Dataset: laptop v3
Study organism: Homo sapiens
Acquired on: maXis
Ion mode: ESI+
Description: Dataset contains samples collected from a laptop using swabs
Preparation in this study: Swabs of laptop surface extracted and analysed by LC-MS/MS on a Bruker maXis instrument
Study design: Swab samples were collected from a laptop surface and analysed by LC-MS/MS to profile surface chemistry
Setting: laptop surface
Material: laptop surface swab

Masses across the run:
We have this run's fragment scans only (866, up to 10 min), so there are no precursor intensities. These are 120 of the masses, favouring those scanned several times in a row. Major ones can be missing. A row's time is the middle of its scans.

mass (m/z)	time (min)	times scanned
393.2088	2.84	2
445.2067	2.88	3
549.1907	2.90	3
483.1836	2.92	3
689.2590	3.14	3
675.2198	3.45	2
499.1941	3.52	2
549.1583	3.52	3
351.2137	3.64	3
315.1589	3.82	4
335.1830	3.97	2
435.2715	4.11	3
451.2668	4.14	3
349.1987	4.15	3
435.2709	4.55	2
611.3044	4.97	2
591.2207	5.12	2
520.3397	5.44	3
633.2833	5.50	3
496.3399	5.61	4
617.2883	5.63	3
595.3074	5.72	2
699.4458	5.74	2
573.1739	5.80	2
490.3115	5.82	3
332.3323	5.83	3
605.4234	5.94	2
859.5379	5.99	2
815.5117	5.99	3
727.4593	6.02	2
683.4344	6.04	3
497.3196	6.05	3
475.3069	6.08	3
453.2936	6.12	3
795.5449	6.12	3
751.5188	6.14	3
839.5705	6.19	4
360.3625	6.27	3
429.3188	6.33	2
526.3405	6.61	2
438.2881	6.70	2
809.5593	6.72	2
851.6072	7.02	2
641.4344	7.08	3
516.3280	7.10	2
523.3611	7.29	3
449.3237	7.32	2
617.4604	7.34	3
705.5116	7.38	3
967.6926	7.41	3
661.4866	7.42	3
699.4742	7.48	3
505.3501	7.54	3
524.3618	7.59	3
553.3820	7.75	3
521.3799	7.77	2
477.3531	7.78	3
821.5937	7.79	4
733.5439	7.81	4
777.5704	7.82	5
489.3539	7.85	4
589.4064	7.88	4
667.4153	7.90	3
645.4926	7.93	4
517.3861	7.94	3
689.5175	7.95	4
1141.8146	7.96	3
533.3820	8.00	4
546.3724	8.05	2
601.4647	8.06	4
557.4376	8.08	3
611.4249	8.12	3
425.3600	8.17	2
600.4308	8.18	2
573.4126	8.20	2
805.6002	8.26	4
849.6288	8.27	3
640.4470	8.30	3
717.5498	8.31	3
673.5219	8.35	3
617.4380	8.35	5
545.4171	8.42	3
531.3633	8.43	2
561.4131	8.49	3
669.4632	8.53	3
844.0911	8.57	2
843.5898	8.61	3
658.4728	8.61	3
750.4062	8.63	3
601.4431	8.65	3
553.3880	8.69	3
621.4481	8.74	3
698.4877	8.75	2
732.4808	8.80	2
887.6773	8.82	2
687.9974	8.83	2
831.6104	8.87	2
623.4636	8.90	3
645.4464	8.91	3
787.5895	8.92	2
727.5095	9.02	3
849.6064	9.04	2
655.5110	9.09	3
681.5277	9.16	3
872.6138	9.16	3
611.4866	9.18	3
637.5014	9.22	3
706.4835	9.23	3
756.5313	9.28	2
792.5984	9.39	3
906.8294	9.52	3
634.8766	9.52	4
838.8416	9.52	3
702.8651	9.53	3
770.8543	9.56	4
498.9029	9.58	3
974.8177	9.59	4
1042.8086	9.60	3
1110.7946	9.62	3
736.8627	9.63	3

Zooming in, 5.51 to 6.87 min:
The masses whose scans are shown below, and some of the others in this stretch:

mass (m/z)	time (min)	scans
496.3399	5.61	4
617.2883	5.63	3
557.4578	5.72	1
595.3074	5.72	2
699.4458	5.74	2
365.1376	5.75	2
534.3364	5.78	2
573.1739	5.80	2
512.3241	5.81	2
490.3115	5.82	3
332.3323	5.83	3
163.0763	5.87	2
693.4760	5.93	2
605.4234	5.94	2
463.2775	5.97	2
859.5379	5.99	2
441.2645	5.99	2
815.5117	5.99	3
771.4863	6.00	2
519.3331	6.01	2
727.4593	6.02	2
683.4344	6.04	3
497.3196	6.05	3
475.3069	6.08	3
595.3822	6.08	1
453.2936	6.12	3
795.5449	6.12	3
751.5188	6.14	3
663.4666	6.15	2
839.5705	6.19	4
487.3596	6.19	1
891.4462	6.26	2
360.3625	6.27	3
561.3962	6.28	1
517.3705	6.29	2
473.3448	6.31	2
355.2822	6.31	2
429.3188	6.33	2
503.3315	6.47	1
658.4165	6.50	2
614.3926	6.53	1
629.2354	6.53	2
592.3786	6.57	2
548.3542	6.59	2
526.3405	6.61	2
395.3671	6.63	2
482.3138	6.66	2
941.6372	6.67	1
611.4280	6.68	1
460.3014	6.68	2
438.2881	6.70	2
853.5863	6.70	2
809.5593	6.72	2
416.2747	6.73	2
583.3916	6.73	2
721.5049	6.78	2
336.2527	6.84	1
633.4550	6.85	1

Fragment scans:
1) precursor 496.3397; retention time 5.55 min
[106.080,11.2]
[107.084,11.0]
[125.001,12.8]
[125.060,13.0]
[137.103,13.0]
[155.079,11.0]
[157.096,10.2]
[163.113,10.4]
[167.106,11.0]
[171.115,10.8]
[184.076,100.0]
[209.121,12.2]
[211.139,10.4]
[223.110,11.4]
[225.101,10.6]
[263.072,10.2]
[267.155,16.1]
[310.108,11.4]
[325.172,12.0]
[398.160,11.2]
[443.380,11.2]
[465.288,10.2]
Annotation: Ion formula probably C24H51NO7P+.

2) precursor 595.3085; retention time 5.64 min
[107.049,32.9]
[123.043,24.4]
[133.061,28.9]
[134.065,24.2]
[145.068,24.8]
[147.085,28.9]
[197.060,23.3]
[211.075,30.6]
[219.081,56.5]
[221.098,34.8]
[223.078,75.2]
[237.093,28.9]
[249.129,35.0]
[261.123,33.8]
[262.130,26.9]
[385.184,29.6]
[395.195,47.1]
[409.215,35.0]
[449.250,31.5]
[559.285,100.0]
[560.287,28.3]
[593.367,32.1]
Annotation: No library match. Formula: undetermined. Mass differences fit 2 H2O to 559.285, C6H10O4 to 449.250.

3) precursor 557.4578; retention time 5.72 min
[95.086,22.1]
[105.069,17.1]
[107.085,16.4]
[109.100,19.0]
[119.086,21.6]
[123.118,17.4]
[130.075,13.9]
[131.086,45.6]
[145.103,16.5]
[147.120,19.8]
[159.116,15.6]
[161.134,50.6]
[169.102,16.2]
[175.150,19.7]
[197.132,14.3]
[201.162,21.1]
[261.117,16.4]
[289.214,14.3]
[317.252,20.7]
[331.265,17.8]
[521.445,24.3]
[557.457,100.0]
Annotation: Ion formula probably C36H61O4+.

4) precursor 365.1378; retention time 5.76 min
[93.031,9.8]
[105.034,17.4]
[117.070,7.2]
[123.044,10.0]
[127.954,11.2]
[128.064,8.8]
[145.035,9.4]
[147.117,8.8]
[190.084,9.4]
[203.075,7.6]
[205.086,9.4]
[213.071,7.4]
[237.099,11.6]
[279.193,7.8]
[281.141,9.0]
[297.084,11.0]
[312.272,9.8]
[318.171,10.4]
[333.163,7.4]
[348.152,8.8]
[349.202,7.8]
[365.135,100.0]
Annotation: Ion formula probably C20H22NaO5+. This ion alone may not settle the call.

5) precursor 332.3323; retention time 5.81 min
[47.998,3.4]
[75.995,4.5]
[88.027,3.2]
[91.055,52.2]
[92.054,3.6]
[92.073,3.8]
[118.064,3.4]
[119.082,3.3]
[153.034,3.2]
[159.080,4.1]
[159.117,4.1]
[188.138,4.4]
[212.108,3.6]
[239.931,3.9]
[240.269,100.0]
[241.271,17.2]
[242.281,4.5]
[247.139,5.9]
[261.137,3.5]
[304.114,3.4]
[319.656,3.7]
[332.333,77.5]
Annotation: [M]+ of C23H42N; a weak lead is Benzyl-dimethyl-tetradecylammonium, CCCCCCCCCCCCCC[N+](C)(C)Cc1ccccc1 or something close to it. This scan alone may not settle the call.
Peak assignments:
  91.055: C7H7+
  159.117: C12H15+
  240.269: C16H34N+ (C7H8 lost)
  332.333: precursor

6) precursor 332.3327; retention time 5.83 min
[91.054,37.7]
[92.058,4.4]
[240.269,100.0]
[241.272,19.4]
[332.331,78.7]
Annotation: [M]+ of C23H42N; a weak lead is Benzyl-dimethyl-tetradecylammonium, CCCCCCCCCCCCCC[N+](C)(C)Cc1ccccc1 or something close to it. Likely class: Benzene and substituted derivatives. This scan alone may not settle the call.
Peak assignments:
  91.054: C7H7+
  240.269: C16H34N+ (C7H8 lost)
  332.331: precursor

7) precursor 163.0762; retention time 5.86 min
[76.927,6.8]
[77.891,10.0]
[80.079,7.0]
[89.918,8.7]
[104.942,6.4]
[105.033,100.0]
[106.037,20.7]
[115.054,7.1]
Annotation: Composition C10H11O2+; not identified further. This scan alone may not settle the call.
Ranked candidates:
  Benzoylacetone, CC(=O)CC(=O)c1ccccc1 as [M+H]+, p=0.14
  Allyl benzoate, C=CCOC(=O)c1ccccc1 as [M+H]+, p=0.04
  3-hydroxypropyl benzoate, O=C(OCCCO)c1ccccc1 as [M+H-H2O]+, p=0.03
  something else, p=0.79
Peak assignments:
  105.033: C7H5O+ (C3H6O lost)
  115.054: C9H7+ (CH4O2 lost)

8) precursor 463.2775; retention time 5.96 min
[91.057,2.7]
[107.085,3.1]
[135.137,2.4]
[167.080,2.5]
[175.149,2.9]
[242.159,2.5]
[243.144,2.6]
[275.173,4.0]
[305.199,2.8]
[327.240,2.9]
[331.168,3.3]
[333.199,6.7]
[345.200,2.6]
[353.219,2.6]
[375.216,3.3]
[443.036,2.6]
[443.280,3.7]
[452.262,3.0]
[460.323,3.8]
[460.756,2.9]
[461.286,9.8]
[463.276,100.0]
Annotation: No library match. Formula: undetermined. Small ions: 107.085 C8H11+.

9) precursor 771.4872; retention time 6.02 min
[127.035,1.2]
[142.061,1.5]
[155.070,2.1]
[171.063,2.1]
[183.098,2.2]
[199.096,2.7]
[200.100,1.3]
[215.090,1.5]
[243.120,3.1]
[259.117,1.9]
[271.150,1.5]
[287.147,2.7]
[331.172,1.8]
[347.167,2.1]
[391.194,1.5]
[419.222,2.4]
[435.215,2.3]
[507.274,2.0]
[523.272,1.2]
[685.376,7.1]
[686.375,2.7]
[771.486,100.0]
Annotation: Ion formula probably C39H72NaO13+.
Ranked candidates for C39H72O13 [M+Na]+:
  CCCCCCCCCc1ccc(OCCOCCOCCOCCOCCOCCOCCOCCOCCOCCOCCOCCO)cc1, p=0.20
  something else, p=0.80
Peak assignments:
  155.070: C8H11O3+
  171.063: C6H12NaO4+
  199.096: C10H15O4+
  215.090: C10H15O5+
  243.120: C10H20NaO5+
  271.150: C12H24NaO5+
  331.172: C14H28NaO7+
  347.167: C14H28NaO8+
  685.376: C33H58NaO13+ (C6H14 lost)
  771.486: precursor

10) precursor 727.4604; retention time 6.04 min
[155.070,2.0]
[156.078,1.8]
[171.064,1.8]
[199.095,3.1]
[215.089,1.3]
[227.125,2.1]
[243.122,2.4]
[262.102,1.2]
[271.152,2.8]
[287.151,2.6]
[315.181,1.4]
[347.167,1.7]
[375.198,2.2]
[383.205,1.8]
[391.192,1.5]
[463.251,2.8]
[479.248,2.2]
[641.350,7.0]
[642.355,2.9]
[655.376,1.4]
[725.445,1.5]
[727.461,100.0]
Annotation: Ion formula probably C37H68NaO12+.
Ranked candidates for C37H68O12 [M+Na]+:
  CCCCCCCCCc1ccc(OCCOCCOCCOCCOCCOCCOCCOCCOCCOCCOCCO)cc1, p=0.29
  something else, p=0.71
Peak assignments:
  155.070: C8H11O3+
  171.064: C6H12NaO4+
  199.095: C8H16NaO4+
  215.089: C8H16NaO5+
  227.125: C10H20NaO4+
  243.122: C12H19O5+
  271.152: C12H24NaO5+
  315.181: C16H27O6+
  347.167: C14H28NaO8+
  375.198: C16H32NaO8+
  641.350: C31H54NaO12+ (C6H14 lost)
  727.461: precursor

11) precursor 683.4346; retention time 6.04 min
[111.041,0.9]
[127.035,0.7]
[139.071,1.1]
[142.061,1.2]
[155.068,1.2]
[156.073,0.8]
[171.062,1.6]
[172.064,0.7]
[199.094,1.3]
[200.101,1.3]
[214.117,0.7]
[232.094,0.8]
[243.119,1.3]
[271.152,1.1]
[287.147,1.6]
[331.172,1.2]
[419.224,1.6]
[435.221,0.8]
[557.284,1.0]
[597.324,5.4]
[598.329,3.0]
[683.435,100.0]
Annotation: Ion formula probably C37H63O11+. This scan alone may not settle the call.

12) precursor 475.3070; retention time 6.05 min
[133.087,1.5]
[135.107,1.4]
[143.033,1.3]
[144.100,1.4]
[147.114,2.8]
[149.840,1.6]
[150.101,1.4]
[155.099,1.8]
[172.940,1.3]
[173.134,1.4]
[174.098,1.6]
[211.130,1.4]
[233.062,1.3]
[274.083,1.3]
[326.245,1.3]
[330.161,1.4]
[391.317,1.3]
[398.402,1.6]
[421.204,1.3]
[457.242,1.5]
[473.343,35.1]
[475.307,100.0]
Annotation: Ion formula probably C28H43O6+. This scan alone may not settle the call.

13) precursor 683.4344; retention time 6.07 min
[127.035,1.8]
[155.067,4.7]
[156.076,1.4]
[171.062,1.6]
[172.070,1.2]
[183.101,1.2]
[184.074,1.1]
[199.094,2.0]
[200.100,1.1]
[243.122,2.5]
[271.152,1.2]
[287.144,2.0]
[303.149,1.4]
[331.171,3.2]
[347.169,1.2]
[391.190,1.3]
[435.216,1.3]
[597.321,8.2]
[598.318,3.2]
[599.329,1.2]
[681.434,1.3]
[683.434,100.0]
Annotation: Ion formula probably C37H63O11+. This scan alone may not settle the call.

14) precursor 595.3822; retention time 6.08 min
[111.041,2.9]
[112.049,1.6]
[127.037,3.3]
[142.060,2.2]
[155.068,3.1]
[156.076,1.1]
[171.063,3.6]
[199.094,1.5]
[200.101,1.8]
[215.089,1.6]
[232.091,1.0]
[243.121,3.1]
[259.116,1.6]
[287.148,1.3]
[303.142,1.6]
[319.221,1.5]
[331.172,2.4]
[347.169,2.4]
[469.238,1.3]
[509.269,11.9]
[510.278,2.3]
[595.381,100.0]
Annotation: C31H56NaO9+; most likely C31H56O9 as [M+Na]+. No structure assigned.
Ranked candidates for C31H56O9 [M+Na]+:
  CCCCCCC(C)(C)c1ccc(OCCOCCOCCOCCOCCOCCOCCOCCO)cc1, p=0.12
  something else, p=0.88
Peak assignments:
  111.041: C4H8NaO2+
  127.037: C4H8NaO3+
  155.068: C6H12NaO3+
  171.063: C6H12NaO4+
  199.094: C8H16NaO4+
  215.089: C8H16NaO5+
  331.172: C14H28NaO7+
  469.238: C22H38NaO9+
  509.269: C25H42NaO9+ (C6H14 lost)
  510.278: C25H43NaO9+•
  595.381: precursor

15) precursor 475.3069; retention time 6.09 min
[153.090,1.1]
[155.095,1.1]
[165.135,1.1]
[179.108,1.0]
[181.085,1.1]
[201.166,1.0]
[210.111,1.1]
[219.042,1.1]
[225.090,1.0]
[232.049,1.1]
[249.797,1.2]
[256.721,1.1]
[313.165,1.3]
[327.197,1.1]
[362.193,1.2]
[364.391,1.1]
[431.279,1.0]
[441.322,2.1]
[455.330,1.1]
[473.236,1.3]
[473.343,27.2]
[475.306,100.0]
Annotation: Ion formula probably C28H43O6+. This scan alone may not settle the call.

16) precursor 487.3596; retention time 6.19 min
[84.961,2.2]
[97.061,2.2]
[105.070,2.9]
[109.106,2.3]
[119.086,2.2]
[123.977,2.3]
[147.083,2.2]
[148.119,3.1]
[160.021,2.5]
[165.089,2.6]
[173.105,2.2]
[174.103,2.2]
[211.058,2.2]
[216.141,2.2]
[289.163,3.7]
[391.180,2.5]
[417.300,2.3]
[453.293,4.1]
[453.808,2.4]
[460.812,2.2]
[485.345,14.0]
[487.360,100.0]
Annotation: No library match. Formula: undetermined. Small ions: 119.086 C9H11+, 105.070 C8H9+.

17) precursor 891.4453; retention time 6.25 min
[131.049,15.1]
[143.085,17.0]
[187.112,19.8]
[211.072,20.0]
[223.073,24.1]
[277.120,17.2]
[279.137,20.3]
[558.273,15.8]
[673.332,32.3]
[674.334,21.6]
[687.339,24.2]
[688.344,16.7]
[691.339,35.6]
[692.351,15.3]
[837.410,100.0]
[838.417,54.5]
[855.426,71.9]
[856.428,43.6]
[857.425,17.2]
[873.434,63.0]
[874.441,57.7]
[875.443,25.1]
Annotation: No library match. Formula: undetermined. Mass differences fit H2O to 873.434, 2 H2O to 855.426, 3 H2O to 837.410. Small ions: 143.085 C11H11+.

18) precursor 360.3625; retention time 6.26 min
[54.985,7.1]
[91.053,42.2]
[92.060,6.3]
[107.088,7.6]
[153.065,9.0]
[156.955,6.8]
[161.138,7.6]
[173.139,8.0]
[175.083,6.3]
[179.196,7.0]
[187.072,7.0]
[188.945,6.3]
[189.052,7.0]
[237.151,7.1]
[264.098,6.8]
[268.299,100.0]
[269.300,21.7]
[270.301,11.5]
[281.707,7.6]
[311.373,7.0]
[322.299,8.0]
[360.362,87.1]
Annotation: [M]+ of C25H46N; a weak lead is Cetalkonium, CCCCCCCCCCCCCCCC[N+](C)(C)Cc1ccccc1 or something close to it. Likely class: Benzene and substituted derivatives.
Peak assignments:
  268.299: C18H38N+ (C7H8 lost)
  360.362: precursor

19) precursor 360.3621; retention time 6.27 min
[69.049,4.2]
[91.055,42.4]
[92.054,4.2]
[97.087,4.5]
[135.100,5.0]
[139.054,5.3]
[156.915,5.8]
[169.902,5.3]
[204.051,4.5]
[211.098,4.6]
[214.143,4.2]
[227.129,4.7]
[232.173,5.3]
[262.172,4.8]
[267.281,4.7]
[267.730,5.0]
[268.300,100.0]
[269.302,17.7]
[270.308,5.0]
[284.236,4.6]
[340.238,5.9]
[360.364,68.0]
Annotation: [M]+ of C25H46N; a weak lead is Cetalkonium, CCCCCCCCCCCCCCCC[N+](C)(C)Cc1ccccc1 or something close to it. This scan alone may not settle the call.
Peak assignments:
  91.055: C7H7+
  268.300: C18H38N+ (C7H8 lost)
  360.364: precursor

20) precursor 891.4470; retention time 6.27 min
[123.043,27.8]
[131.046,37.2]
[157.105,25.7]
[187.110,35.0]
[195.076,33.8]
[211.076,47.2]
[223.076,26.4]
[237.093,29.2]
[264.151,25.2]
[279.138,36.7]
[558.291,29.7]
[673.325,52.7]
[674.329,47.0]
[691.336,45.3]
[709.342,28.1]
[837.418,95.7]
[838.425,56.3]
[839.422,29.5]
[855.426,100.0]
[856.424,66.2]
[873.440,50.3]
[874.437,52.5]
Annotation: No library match. Formula: undetermined. Mass differences fit H2O to 873.440, 2 H2O to 855.426, 3 H2O to 837.418.

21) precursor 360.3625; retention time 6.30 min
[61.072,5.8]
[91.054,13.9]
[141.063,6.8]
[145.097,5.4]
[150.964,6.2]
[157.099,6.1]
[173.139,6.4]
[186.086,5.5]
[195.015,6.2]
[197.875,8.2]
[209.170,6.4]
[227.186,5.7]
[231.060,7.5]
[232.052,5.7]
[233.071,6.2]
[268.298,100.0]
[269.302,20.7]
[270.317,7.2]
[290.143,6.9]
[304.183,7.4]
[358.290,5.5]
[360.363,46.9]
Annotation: [M]+ of C25H46N; a weak lead is Cetalkonium, CCCCCCCCCCCCCCCC[N+](C)(C)Cc1ccccc1 or something close to it. Likely class: Benzene and substituted derivatives.
Peak assignments:
  91.054: C7H7+
  268.298: C18H38N+ (C7H8 lost)
  360.363: precursor

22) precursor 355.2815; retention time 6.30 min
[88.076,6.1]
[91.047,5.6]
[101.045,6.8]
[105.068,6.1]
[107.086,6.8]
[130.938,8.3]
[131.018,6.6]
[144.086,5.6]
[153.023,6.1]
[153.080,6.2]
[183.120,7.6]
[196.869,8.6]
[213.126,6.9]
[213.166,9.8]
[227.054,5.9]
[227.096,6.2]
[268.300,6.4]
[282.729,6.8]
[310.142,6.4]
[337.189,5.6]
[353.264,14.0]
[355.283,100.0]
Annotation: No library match. Formula: undetermined. Small ions: 107.086 C8H11+, 88.076 C4H10NO+.

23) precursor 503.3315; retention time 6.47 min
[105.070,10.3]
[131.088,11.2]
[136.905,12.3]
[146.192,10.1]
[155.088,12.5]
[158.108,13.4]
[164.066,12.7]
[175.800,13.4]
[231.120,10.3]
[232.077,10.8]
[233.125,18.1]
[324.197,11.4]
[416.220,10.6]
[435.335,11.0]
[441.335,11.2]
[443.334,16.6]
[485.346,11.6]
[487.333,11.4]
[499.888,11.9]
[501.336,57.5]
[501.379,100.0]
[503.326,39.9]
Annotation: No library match. Formula: undetermined. Small ions: 105.070 C8H9+.

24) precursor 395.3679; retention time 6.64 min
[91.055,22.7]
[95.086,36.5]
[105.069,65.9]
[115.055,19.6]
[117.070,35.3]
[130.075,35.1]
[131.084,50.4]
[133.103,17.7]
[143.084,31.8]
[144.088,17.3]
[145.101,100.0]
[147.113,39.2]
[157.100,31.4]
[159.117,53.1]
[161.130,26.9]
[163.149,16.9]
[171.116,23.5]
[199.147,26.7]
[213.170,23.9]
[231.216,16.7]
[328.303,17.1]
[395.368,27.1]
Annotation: C29H47+; most likely C29H50O2 as [M+H-2H2O]+. No structure assigned.

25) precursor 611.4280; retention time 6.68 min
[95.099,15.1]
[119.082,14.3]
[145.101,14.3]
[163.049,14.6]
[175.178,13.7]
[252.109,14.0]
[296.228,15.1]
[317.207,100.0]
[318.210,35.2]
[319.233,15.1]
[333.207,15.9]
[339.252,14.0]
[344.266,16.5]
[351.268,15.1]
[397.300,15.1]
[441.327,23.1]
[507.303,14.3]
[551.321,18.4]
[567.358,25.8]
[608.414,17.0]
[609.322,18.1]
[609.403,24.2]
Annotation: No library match. Formula: undetermined. Small ions: 145.101 C11H13+.

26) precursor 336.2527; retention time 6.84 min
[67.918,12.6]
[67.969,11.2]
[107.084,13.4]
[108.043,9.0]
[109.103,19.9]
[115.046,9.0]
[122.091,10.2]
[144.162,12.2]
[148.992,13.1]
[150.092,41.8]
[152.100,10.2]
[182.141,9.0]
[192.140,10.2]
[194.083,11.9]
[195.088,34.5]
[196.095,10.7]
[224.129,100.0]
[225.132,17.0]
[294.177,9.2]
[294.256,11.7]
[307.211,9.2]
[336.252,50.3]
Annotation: Composition C20H34NO3+; not identified further.
Peak assignments:
  150.092: C9H12NO+
  195.088: C10H13NO3+•
  224.129: C12H18NO3+
  336.252: precursor

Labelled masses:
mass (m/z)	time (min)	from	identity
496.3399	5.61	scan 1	tentatively C24H51NO7P+
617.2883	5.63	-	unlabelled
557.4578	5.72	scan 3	tentatively C36H61O4+
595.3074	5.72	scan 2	unlabelled
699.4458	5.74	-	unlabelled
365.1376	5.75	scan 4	tentatively C20H22NaO5+
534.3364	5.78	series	probably an ethoxylated polymer, in a series with steps of C2H4O
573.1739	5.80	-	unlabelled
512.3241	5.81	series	probably an ethoxylated polymer, in a series with steps of C2H4O
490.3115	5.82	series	probably an ethoxylated polymer, in a series with steps of C2H4O
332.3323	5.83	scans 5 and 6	tentatively Benzyl-dimethyl-tetradecylammonium or an isomer, C23H42N [M]+, usually a lab contaminant
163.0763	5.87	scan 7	probably C10H11O2+
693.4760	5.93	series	probably an ethoxylated polymer, in a series with steps of C2H4O
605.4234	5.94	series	probably an ethoxylated polymer, in a series with steps of C2H4O
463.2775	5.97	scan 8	unlabelled
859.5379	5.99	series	probably an ethoxylated polymer, in a series with steps of C2H4O
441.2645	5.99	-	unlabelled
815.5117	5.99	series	probably an ethoxylated polymer, in a series with steps of C2H4O
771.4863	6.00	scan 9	tentatively C39H72NaO13+, in a PEG-type series, so probably a contaminant
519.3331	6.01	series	probably an ethoxylated polymer, in a series with steps of C2H4O
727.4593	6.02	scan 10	tentatively C37H68NaO12+, in a PEG-type series, so probably a contaminant
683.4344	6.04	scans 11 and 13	tentatively C37H63O11+, in a PEG-type series, so probably a contaminant
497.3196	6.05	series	probably an ethoxylated polymer, in a series with steps of C2H4O
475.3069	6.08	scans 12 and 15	tentatively C28H43O6+, in a PEG-type series, so probably a contaminant
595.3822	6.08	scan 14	probably C31H56O9 [M+Na]+, in a PEG-type series, so probably a contaminant
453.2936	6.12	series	probably an ethoxylated polymer, in a series with steps of C2H4O
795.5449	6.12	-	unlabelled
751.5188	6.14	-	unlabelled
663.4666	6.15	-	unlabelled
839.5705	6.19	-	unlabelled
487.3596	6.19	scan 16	unlabelled
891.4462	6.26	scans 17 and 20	unlabelled
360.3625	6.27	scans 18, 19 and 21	tentatively Cetalkonium or an isomer, C25H46N [M]+, usually a lab contaminant
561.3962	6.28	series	probably an ethoxylated polymer, in a series with steps of C2H4O
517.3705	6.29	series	probably an ethoxylated polymer, in a series with steps of C2H4O
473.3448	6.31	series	probably an ethoxylated polymer, in a series with steps of C2H4O
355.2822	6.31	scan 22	unlabelled
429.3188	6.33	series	probably an ethoxylated polymer, in a series with steps of C2H4O
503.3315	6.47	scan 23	unlabelled
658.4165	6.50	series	probably an ethoxylated polymer, in a series with steps of C2H4O
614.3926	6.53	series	probably an ethoxylated polymer, in a series with steps of C2H4O
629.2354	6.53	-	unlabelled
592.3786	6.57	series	probably an ethoxylated polymer, in a series with steps of C2H4O
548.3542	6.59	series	probably an ethoxylated polymer, in a series with steps of C2H4O
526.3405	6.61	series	probably an ethoxylated polymer, in a series with steps of C2H4O
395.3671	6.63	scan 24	probably C29H50O2 [M+H-2H2O]+
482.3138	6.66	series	probably an ethoxylated polymer, in a series with steps of C2H4O
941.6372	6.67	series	probably an ethoxylated polymer, in a series with steps of C2H4O
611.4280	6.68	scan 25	unlabelled
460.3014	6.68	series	probably an ethoxylated polymer, in a series with steps of C2H4O
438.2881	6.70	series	probably an ethoxylated polymer, in a series with steps of C2H4O
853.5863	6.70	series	probably an ethoxylated polymer, in a series with steps of C2H4O
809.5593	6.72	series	probably an ethoxylated polymer, in a series with steps of C2H4O
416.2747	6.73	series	probably an ethoxylated polymer, in a series with steps of C2H4O
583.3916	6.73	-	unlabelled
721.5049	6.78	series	probably an ethoxylated polymer, in a series with steps of C2H4O
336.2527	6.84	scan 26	C20H34NO3+
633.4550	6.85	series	probably an ethoxylated polymer, in a series with steps of C2H4O